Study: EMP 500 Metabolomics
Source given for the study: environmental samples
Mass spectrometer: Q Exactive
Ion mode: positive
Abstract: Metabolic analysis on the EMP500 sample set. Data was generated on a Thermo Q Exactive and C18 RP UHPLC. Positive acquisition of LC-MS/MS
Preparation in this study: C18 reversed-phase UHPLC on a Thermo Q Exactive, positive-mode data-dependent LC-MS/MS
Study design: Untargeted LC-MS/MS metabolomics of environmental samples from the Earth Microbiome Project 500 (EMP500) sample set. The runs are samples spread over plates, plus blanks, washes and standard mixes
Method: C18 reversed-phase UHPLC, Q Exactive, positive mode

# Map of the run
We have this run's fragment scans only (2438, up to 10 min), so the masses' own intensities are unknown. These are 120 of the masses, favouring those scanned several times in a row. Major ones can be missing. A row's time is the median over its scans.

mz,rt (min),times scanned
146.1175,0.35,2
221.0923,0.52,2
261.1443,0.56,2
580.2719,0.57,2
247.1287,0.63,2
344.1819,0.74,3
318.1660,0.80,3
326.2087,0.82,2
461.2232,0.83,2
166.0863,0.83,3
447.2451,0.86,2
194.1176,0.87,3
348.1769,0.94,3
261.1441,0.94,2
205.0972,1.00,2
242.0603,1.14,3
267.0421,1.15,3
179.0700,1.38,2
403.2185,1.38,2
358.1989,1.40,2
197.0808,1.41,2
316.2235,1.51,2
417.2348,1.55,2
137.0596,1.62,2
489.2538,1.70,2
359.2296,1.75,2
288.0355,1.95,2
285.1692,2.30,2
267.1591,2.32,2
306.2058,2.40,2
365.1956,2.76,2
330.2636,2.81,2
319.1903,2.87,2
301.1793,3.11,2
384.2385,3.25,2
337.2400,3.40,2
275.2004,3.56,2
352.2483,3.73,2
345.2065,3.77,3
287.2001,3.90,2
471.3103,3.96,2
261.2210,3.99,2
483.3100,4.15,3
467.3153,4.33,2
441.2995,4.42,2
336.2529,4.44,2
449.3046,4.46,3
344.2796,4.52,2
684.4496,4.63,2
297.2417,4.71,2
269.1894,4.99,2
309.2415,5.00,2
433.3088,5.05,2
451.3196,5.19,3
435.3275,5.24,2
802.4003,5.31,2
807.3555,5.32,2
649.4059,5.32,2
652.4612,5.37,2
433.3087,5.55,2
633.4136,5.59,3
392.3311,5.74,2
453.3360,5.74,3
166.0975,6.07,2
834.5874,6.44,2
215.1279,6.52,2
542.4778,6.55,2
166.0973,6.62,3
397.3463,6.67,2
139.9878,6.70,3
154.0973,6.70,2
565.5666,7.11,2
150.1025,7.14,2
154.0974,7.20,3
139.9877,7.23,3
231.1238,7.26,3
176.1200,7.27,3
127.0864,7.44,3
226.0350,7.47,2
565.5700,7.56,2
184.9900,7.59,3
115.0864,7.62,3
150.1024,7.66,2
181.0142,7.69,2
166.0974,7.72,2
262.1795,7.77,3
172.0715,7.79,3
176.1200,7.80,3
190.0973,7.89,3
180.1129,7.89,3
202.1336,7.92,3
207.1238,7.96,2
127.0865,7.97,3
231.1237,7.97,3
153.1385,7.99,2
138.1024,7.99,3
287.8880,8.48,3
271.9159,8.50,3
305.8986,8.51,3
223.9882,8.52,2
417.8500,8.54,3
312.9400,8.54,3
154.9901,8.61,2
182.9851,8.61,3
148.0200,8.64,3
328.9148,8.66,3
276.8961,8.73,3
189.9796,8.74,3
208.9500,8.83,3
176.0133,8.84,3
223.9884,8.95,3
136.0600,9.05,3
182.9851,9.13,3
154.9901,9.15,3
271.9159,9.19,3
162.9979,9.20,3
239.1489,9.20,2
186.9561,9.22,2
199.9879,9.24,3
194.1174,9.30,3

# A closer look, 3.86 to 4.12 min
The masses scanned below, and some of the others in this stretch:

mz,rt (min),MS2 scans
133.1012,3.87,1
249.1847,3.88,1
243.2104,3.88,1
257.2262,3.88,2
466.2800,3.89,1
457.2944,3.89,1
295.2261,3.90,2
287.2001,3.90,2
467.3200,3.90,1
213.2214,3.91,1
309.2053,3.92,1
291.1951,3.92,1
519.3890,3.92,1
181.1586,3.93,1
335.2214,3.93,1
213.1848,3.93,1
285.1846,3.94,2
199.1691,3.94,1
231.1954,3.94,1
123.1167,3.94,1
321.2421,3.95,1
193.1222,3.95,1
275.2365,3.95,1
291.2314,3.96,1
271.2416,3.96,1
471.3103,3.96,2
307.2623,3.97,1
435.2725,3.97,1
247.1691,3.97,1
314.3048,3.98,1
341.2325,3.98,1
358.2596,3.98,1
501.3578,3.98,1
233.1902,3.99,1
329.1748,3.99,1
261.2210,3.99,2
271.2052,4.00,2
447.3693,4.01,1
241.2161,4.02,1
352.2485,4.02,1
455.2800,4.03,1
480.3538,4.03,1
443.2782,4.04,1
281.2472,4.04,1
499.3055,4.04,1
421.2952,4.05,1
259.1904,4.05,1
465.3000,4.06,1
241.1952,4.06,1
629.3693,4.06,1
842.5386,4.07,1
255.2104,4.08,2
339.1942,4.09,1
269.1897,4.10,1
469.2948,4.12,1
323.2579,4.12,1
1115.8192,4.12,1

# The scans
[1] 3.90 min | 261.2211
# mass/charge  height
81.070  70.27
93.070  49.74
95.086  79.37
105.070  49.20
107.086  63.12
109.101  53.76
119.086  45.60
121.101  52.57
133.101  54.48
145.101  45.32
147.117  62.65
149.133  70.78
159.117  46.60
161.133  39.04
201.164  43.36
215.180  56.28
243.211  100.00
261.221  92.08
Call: The ion is C18H29O+. Confidence 1.00.
Fragment ions:
81.070: C6H9+ (loss of C12H20O)
93.070: C7H9+ (loss of C11H20O)
95.086: C7H11+ (loss of C11H18O)
105.070: C8H9+ (loss of C10H20O)
107.086: C8H11+ (loss of C10H18O)
109.101: C8H13+ (loss of C10H16O)
119.086: C9H11+ (loss of C9H18O)
149.133: C11H17+ (loss of C7H12O)
161.133: C12H17+ (loss of C6H12O)
201.164: C15H21+ (loss of C3H8O)
215.180: C16H23+ (loss of C2H6O)
243.211: C18H27+ (loss of H2O)
261.221: C18H29O+ precursor

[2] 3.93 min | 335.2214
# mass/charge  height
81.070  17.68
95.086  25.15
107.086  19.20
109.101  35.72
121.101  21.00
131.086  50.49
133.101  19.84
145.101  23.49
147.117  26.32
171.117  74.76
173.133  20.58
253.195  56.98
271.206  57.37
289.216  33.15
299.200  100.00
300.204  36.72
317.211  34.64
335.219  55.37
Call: Level 3: C20H30O4 | [M+H]+ | C=CC1(C)CC(O)C2(CCC3C(C)(C(=O)O)CCCC3(C)C2=O)C1 or isomer. Belongs to Organic oxygen compounds / Organooxygen compounds.
Fragment ions:
107.086: C8H11+
109.101: C8H13+
131.086: C10H11+
171.117: C13H15+ (loss of C7H16O4)
173.133: C13H17+ (loss of C7H14O4)
253.195: C19H25+
271.206: C19H27O+ (loss of CH2O2 + H2O)
289.216: C19H29O2+ (loss of CH2O2)
299.200: C20H27O2+ (loss of 2 H2O)
317.211: C20H29O3+ (loss of H2O)
335.219: C20H31O4+ precursor

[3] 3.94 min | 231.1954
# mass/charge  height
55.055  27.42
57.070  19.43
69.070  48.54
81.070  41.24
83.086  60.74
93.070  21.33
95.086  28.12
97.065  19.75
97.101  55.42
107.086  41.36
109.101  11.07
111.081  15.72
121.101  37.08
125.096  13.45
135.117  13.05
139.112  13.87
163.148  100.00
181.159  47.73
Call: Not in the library, but it fragments like 12-Hydroxy lauric acid (O=C(O)CCCCCCCCCCCO) offset by +14.0157 = +CH2. That gives C13H26O3 ([M+H]+). Most simply one more CH2 (methylated form or homolog), position undetermined.
Fragment ions:
55.055: C4H7+ (loss of C9H20O3)
57.070: C4H9+ (loss of C9H18O3)
69.070: C5H9+ (loss of C8H18O3)
81.070: C6H9+
83.086: C6H11+ (loss of C7H16O3)
93.070: C7H9+
95.086: C7H11+
97.065: C6H9O+
97.101: C7H13+ (loss of C6H14O3)
107.086: C8H11+
109.101: C8H13+
111.081: C7H11O+
125.096: C8H13O+
163.148: C12H19+
181.159: C12H21O+

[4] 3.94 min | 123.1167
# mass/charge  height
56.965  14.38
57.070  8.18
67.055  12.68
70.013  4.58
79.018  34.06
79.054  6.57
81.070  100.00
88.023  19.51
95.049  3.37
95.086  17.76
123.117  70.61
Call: The ion is C9H15+. Confidence 1.00.
Fragment ions:
57.070: C4H9+ (loss of C5H6)
67.055: C5H7+ (loss of C4H8)
79.054: C6H7+ (loss of C3H8)
81.070: C6H9+ (loss of C3H6)
95.086: C7H11+ (loss of C2H4)
123.117: C9H15+ precursor

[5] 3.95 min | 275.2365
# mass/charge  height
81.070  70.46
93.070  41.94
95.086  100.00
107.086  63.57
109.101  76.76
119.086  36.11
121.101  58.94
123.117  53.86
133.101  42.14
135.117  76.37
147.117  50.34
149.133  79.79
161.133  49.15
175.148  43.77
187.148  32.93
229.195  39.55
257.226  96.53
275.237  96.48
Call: The ion is C19H31O+. Confidence 1.00.
Fragment ions:
81.070: C6H9+ (loss of C13H22O)
93.070: C7H9+ (loss of C12H22O)
95.086: C7H11+ (loss of C12H20O)
107.086: C8H11+ (loss of C11H20O)
109.101: C8H13+ (loss of C11H18O)
119.086: C9H11+ (loss of C10H20O)
123.117: C9H15+ (loss of C10H16O)
149.133: C11H17+ (loss of C8H14O)
161.133: C12H17+ (loss of C7H14O)
175.148: C13H19+ (loss of C6H12O)
187.148: C14H19+ (loss of C5H12O)
229.195: C17H25+ (loss of C2H6O)
257.226: C19H29+ (loss of H2O)
275.237: C19H31O+ precursor

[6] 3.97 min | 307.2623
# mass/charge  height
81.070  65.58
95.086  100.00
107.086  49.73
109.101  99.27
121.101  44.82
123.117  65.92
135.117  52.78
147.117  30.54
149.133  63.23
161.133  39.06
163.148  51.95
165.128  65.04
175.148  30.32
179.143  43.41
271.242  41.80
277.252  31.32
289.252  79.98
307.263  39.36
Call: The ion is C20H35O2+. Confidence 1.00.
Fragment ions:
81.070: C6H9+
95.086: C7H11+
107.086: C8H11+
109.101: C8H13+ (loss of C12H22O2)
123.117: C9H15+ (loss of C11H20O2)
149.133: C11H17+ (loss of C9H18O2)
161.133: C12H17+ (loss of C8H18O2)
163.148: C12H19+ (loss of C8H16O2)
165.128: C11H17O+ (loss of C9H18O)
175.148: C13H19+ (loss of C7H16O2)
179.143: C12H19O+ (loss of C8H16O)
271.242: C20H31+ (loss of 2 H2O)
277.252: C19H33O+ (loss of CH2O)
289.252: C20H33O+ (loss of H2O)
307.263: C20H35O2+ precursor

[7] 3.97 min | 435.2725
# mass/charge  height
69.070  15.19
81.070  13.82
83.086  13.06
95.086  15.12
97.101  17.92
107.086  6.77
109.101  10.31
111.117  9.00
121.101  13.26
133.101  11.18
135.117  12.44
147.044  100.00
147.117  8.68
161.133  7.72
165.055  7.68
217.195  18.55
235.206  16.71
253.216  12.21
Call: Likely formula C25H38O6 ([M+H]+, ion C25H39O6+). Confidence 0.95.
Fragment ions:
69.070: C5H9+
81.070: C6H9+
83.086: C6H11+
95.086: C7H11+
97.101: C7H13+
107.086: C8H11+
109.101: C8H13+
111.117: C8H15+
147.044: C9H7O2+
161.133: C12H17+
165.055: C9H9O3+
217.195: C16H25+
235.206: C16H27O+
253.216: C16H29O2+ (loss of C9H10O4)

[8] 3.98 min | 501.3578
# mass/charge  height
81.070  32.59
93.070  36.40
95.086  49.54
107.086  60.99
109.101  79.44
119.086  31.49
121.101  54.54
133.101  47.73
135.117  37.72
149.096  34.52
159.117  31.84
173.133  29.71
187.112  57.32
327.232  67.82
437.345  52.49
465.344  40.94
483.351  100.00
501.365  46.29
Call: Likely formula C31H48O5 ([M+H]+, ion C31H49O5+). Confidence 0.83.
Fragment ions:
81.070: C6H9+
93.070: C7H9+
95.086: C7H11+
107.086: C8H11+
109.101: C8H13+
119.086: C9H11+
149.096: C10H13O+
173.133: C13H17+
187.112: C13H15O+
327.232: C22H31O2+ (loss of C9H18O3)

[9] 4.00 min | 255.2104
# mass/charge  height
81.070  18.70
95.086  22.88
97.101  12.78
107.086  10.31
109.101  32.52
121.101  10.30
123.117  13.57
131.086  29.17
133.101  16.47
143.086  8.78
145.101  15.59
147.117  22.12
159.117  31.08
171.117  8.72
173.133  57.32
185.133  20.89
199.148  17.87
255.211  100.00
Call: The ion is C19H27+. Confidence 1.00.
Fragment ions:
81.070: C6H9+ (loss of C13H18)
95.086: C7H11+ (loss of C12H16)
97.101: C7H13+ (loss of C12H14)
107.086: C8H11+ (loss of C11H16)
109.101: C8H13+ (loss of C11H14)
123.117: C9H15+ (loss of C10H12)
131.086: C10H11+ (loss of C9H16)
143.086: C11H11+ (loss of C8H16)
171.117: C13H15+ (loss of C6H12)
173.133: C13H17+ (loss of C6H10)
185.133: C14H17+ (loss of C5H10)
199.148: C15H19+ (loss of C4H8)
255.211: C19H27+ precursor

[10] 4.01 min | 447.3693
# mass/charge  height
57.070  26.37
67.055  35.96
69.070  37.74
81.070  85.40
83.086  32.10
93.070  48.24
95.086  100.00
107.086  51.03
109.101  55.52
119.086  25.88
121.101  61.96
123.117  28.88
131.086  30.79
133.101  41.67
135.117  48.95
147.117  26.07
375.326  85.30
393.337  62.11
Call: Likely formula C25H50O6 ([M+H]+, ion C25H51O6+). Confidence 0.84.
Fragment ions:
57.070: C4H9+
67.055: C5H7+
69.070: C5H9+
81.070: C6H9+
83.086: C6H11+
93.070: C7H9+
95.086: C7H11+
107.086: C8H11+
109.101: C8H13+
119.086: C9H11+
123.117: C9H15+
131.086: C10H11+
375.326: C25H43O2+
393.337: C25H45O3+ (loss of 3 H2O)

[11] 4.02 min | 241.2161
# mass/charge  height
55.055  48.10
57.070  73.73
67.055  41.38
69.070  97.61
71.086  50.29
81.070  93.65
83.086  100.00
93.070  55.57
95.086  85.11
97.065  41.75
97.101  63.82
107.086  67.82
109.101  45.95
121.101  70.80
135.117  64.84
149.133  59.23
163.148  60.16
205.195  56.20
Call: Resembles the [M+H-H2O]+ spectrum of 16-hydroxypalmitic acid (O=C(O)CCCCCCCCCCCCCCCO, m/z 255.2319); the precursor differs by -CH2. That gives C15H29O2+.
Fragment ions:
55.055: C4H7+ (loss of C11H22O2)
57.070: C4H9+ (loss of C11H20O2)
67.055: C5H7+ (loss of C10H22O2)
69.070: C5H9+ (loss of C10H20O2)
71.086: C5H11+ (loss of C10H18O2)
81.070: C6H9+ (loss of C9H20O2)
83.086: C6H11+ (loss of C9H18O2)
93.070: C7H9+
95.086: C7H11+ (loss of C8H18O2)
97.065: C6H9O+ (loss of C9H20O)
97.101: C7H13+ (loss of C8H16O2)
107.086: C8H11+
109.101: C8H13+ (loss of C7H16O2)
163.148: C12H19+
205.195: C15H25+ (loss of 2 H2O)

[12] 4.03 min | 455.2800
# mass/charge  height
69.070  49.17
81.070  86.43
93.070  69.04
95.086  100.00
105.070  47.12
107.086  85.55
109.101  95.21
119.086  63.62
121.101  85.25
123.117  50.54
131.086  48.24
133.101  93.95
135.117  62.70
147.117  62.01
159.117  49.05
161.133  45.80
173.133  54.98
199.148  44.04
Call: The ion is C28H39O5+. Confidence 0.98.
Fragment ions:
69.070: C5H9+
81.070: C6H9+
93.070: C7H9+
95.086: C7H11+
105.070: C8H9+
107.086: C8H11+
109.101: C8H13+
119.086: C9H11+
123.117: C9H15+
131.086: C10H11+
161.133: C12H17+
173.133: C13H17+
199.148: C15H19+

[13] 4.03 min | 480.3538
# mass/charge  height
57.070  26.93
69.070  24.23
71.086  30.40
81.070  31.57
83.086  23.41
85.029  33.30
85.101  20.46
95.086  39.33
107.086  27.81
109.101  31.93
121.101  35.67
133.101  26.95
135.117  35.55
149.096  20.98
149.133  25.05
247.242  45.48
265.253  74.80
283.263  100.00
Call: Likely formula C24H46O8 ([M+NH4]+, ion C24H50NO8+). Confidence 0.95. Likely class: Fatty Acyls.
Fragment ions:
57.070: C4H9+
69.070: C5H9+
71.086: C5H11+
81.070: C6H9+
83.086: C6H11+
85.029: C4H5O2+
85.101: C6H13+
95.086: C7H11+
107.086: C8H11+
109.101: C8H13+
149.096: C10H13O+
149.133: C11H17+
247.242: C18H31+
283.263: C18H35O2+ (loss of C6H15NO6)

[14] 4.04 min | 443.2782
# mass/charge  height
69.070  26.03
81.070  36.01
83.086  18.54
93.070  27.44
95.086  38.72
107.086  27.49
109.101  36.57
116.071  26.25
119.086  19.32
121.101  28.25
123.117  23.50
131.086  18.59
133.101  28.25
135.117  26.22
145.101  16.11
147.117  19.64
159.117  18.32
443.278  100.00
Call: Fragments with one fitting formula: 131.086 C10H11+, 123.117 C9H15+, 119.086 C9H11+, 116.071 C5H10NO2+, 109.101 C8H13+, 107.086 C8H11+, 95.086 C7H11+, 93.070 C7H9+, 83.086 C6H11+, 81.070 C6H9+, 69.070 C5H9+. Formula: undetermined. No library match.

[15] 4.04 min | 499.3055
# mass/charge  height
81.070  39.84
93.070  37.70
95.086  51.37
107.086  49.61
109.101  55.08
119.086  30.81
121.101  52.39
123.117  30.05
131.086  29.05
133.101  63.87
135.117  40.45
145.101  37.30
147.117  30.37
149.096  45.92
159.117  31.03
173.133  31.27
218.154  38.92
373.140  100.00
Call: Best ion formula, uncertain: C30H43O6+. Confidence 0.53.
Fragment ions:
81.070: C6H9+
93.070: C7H9+
95.086: C7H11+
107.086: C8H11+
109.101: C8H13+
119.086: C9H11+
123.117: C9H15+
131.086: C10H11+
149.096: C10H13O+
173.133: C13H17+

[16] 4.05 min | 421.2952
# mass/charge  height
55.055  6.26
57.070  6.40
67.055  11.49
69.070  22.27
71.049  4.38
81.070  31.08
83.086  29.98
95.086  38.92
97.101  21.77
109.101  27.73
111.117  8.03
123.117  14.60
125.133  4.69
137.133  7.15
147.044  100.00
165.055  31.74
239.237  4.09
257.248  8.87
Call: Tentatively O=C(C=Cc1ccc(O)cc1)OC(CCCCCCO)CCCCCCCCCO or a related isomer (C25H40O5, [M+H]+). Confidence 0.51.
Fragment ions:
55.055: C4H7+
57.070: C4H9+
67.055: C5H7+
69.070: C5H9+
71.049: C4H7O+
81.070: C6H9+
83.086: C6H11+
95.086: C7H11+
97.101: C7H13+
109.101: C8H13+
111.117: C8H15+
123.117: C9H15+
125.133: C9H17+
137.133: C10H17+
147.044: C9H7O2+
165.055: C9H9O3+
239.237: C16H31O+ (loss of C9H10O4)
257.248: C16H33O2+ (loss of C9H8O3)
Chance of each structure for C25H40O5 [M+H]+:
O=C(C=Cc1ccc(O)cc1)OC(CCCCCCO)CCCCCCCCCO 0.32
not listed 0.68

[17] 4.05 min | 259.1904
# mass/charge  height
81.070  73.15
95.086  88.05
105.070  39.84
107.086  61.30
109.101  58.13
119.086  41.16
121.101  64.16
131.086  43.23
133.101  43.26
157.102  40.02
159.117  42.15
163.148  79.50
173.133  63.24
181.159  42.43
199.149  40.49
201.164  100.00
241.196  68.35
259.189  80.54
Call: Likely formula C14H26O4 ([M+H]+, ion C14H27O4+). Confidence 0.94.
Fragment ions:
81.070: C6H9+ (loss of C8H18O4)
95.086: C7H11+ (loss of C7H16O4)
105.070: C8H9+
107.086: C8H11+
109.101: C8H13+ (loss of C6H14O4)
119.086: C9H11+
131.086: C10H11+
157.102: C12H13+
163.148: C12H19+
173.133: C13H17+
181.159: C12H21O+ (loss of C2H6O3)
259.189: C14H27O4+ precursor
Chance of each structure for C14H26O4 [M+H]+:
12-acetyloxydodecanoic acid, CC(=O)OCCCCCCCCCCCC(=O)O 0.20
not listed 0.80

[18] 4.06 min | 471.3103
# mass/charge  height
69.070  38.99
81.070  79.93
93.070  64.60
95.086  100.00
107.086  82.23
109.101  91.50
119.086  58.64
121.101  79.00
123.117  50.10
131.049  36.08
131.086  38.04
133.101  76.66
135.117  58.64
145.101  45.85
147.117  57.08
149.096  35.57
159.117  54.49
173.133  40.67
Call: Likely formula C27H44O5 ([M+Na]+, ion C27H44NaO5+). This ion alone may not settle the call. Confidence 0.71.
Fragment ions:
69.070: C5H9+
81.070: C6H9+
93.070: C7H9+
95.086: C7H11+
107.086: C8H11+
109.101: C8H13+
119.086: C9H11+
123.117: C9H15+
131.049: C9H7O+
131.086: C10H11+
149.096: C10H13O+
173.133: C13H17+

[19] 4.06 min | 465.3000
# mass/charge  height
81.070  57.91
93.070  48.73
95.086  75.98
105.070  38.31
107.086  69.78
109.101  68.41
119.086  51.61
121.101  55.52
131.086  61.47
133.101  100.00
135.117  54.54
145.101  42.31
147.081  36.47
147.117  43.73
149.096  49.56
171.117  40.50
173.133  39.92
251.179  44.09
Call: C30H41O4+ fits the precursor's mass; [M+H]+ of C30H40O4. Structure not assigned.
Fragment ions:
81.070: C6H9+
93.070: C7H9+
95.086: C7H11+
105.070: C8H9+
107.086: C8H11+
109.101: C8H13+
119.086: C9H11+
131.086: C10H11+
147.081: C10H11O+
149.096: C10H13O+
171.117: C13H15+
173.133: C13H17+
251.179: C19H23+

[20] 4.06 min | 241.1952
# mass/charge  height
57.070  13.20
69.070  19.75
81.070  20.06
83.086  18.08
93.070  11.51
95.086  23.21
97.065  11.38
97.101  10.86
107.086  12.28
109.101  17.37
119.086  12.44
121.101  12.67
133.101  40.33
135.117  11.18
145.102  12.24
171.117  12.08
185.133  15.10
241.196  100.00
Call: Best ion formula, uncertain: C18H25+. Confidence 0.55.
Fragment ions:
57.070: C4H9+ (loss of C14H16)
69.070: C5H9+ (loss of C13H16)
81.070: C6H9+ (loss of C12H16)
83.086: C6H11+ (loss of C12H14)
93.070: C7H9+ (loss of C11H16)
95.086: C7H11+ (loss of C11H14)
97.101: C7H13+ (loss of C11H12)
107.086: C8H11+ (loss of C10H14)
109.101: C8H13+ (loss of C10H12)
119.086: C9H11+ (loss of C9H14)
171.117: C13H15+ (loss of C5H10)
185.133: C14H17+ (loss of C4H8)
241.196: C18H25+ precursor

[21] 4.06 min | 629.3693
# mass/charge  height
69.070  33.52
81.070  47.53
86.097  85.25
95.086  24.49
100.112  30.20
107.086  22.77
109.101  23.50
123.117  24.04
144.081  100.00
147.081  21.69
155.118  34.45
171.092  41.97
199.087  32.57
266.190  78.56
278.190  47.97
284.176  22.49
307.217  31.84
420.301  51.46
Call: Fragments with one fitting formula: 171.092 C11H11N2+, 155.118 C8H15N2O+, 144.081 C10H10N+, 123.117 C9H15+, 109.101 C8H13+, 107.086 C8H11+, 100.112 C6H14N+, 95.086 C7H11+, 86.097 C5H12N+, 81.070 C6H9+, 69.070 C5H9+. Commonly read as 86.097 (leucine or isoleucine immonium), though other structures fit. Formula: undetermined. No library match.

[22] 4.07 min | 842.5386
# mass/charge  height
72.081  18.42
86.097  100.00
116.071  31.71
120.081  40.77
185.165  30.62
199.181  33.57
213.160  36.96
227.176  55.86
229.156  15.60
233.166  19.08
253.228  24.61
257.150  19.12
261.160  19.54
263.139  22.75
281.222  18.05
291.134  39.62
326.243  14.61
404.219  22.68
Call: Fragments with one fitting formula: 120.081 C8H10N+, 116.071 C5H10NO2+, 86.097 C5H12N+, 72.081 C4H10N+. Commonly read as 120.081 (phenylalanine immonium), 86.097 (leucine or isoleucine immonium), though other structures fit. Formula: undetermined. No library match.

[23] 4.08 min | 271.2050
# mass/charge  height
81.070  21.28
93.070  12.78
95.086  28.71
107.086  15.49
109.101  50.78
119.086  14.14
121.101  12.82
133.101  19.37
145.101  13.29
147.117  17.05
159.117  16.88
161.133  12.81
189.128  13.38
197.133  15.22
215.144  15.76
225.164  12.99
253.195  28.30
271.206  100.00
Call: The ion is C19H27O+. Confidence 1.00.
Fragment ions:
81.070: C6H9+ (loss of C13H18O)
93.070: C7H9+ (loss of C12H18O)
95.086: C7H11+ (loss of C12H16O)
107.086: C8H11+ (loss of C11H16O)
109.101: C8H13+ (loss of C11H14O)
119.086: C9H11+ (loss of C10H16O)
161.133: C12H17+ (loss of C7H10O)
189.128: C13H17O+ (loss of C6H10)
197.133: C15H17+ (loss of C4H10O)
215.144: C15H19O+ (loss of C4H8)
225.164: C17H21+ (loss of C2H6O)
253.195: C19H25+ (loss of H2O)
271.206: C19H27O+ precursor

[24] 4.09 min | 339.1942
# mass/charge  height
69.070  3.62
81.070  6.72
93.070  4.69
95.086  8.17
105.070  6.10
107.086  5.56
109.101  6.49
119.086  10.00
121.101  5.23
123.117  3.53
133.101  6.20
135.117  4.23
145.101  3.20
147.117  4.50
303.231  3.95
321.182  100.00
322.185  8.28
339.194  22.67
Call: Likely formula C20H28O3 ([M+Na]+, ion C20H28NaO3+). Confidence 0.94.
Fragment ions:
81.070: C6H9+
93.070: C7H9+
95.086: C7H11+
105.070: C8H9+
107.086: C8H11+
109.101: C8H13+
119.086: C9H11+
321.182: C20H26NaO2+ (loss of H2O)
339.194: C20H28NaO3+ precursor

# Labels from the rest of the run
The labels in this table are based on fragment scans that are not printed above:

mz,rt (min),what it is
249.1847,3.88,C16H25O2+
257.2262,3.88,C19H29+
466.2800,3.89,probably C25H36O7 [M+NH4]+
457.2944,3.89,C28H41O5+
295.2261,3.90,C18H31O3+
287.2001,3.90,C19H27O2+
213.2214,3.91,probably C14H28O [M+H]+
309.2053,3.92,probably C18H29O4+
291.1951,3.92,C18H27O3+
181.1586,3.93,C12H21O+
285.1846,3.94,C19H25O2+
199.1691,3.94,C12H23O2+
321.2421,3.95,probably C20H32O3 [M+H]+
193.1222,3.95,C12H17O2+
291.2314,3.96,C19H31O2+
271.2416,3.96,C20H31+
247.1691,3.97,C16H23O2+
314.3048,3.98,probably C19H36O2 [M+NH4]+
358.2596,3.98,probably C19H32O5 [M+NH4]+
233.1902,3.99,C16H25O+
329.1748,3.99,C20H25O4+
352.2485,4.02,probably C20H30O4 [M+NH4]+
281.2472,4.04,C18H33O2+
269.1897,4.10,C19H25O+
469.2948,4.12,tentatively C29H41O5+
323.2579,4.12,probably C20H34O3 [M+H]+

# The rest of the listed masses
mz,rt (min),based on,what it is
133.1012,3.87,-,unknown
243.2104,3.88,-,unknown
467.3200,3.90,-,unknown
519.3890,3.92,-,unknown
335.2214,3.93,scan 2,"tentatively C=CC1(C)CC(O)C2(CCC3C(C)(C(=O)O)CCCC3(C)C2=O)C1 or an isomer, C20H30O4 [M+H]+"
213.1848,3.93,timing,probably [M+H-H2O]+ of the molecule that gives 231.1954 (C13H26O3)
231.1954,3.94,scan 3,probably C13H26O3 [M+H]+
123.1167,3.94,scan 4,C9H15+
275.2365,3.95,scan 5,C19H31O+
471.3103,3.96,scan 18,probably C27H44O5 [M+Na]+
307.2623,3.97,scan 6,C20H35O2+
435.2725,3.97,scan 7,probably C25H38O6 [M+H]+
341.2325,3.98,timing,probably [M+H]+ of the molecule that gives 358.2596 (C19H32O5)
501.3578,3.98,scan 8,probably C31H48O5 [M+H]+
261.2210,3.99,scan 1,C18H29O+
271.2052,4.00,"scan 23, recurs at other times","C19H27O+ (perhaps background, or a peak's tail)"
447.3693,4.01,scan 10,probably C25H50O6 [M+H]+
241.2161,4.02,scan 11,C15H29O2+
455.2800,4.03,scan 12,C28H39O5+
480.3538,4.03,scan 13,probably C24H46O8 [M+NH4]+
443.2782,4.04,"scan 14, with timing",probably [M+Na]+ of the molecule that gives 421.2952 (tentatively O=C(C=Cc1ccc(O)cc1)OC(CCCCCCO)CCCCCCCCCO or an isomer)
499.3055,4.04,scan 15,tentatively C30H43O6+
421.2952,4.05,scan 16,"tentatively O=C(C=Cc1ccc(O)cc1)OC(CCCCCCO)CCCCCCCCCO or an isomer, C25H40O5 [M+H]+"
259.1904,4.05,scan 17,probably C14H26O4 [M+H]+
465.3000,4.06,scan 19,probably C30H40O4 [M+H]+
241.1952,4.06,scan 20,tentatively C18H25+
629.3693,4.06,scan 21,unknown
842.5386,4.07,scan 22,unknown
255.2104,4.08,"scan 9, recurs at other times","C19H27+ (perhaps background, or a peak's tail)"
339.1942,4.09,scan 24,probably C20H28O3 [M+Na]+
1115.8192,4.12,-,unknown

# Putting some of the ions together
- At 3.94 min, 2 masses probably come from one molecule, C13H26O3: 231.1954 [M+H]+ and 213.1848 [M+H-H2O]+.
- At 3.98 min, 2 masses probably come from one molecule, C19H32O5: 358.2596 [M+NH4]+ and 341.2325 [M+H]+.
- At 4.05 min, 2 masses probably come from one molecule, tentatively O=C(C=Cc1ccc(O)cc1)OC(CCCCCCO)CCCCCCCCCO or an isomer (C25H40O5): 421.2952 [M+H]+ and 443.2782 [M+Na]+.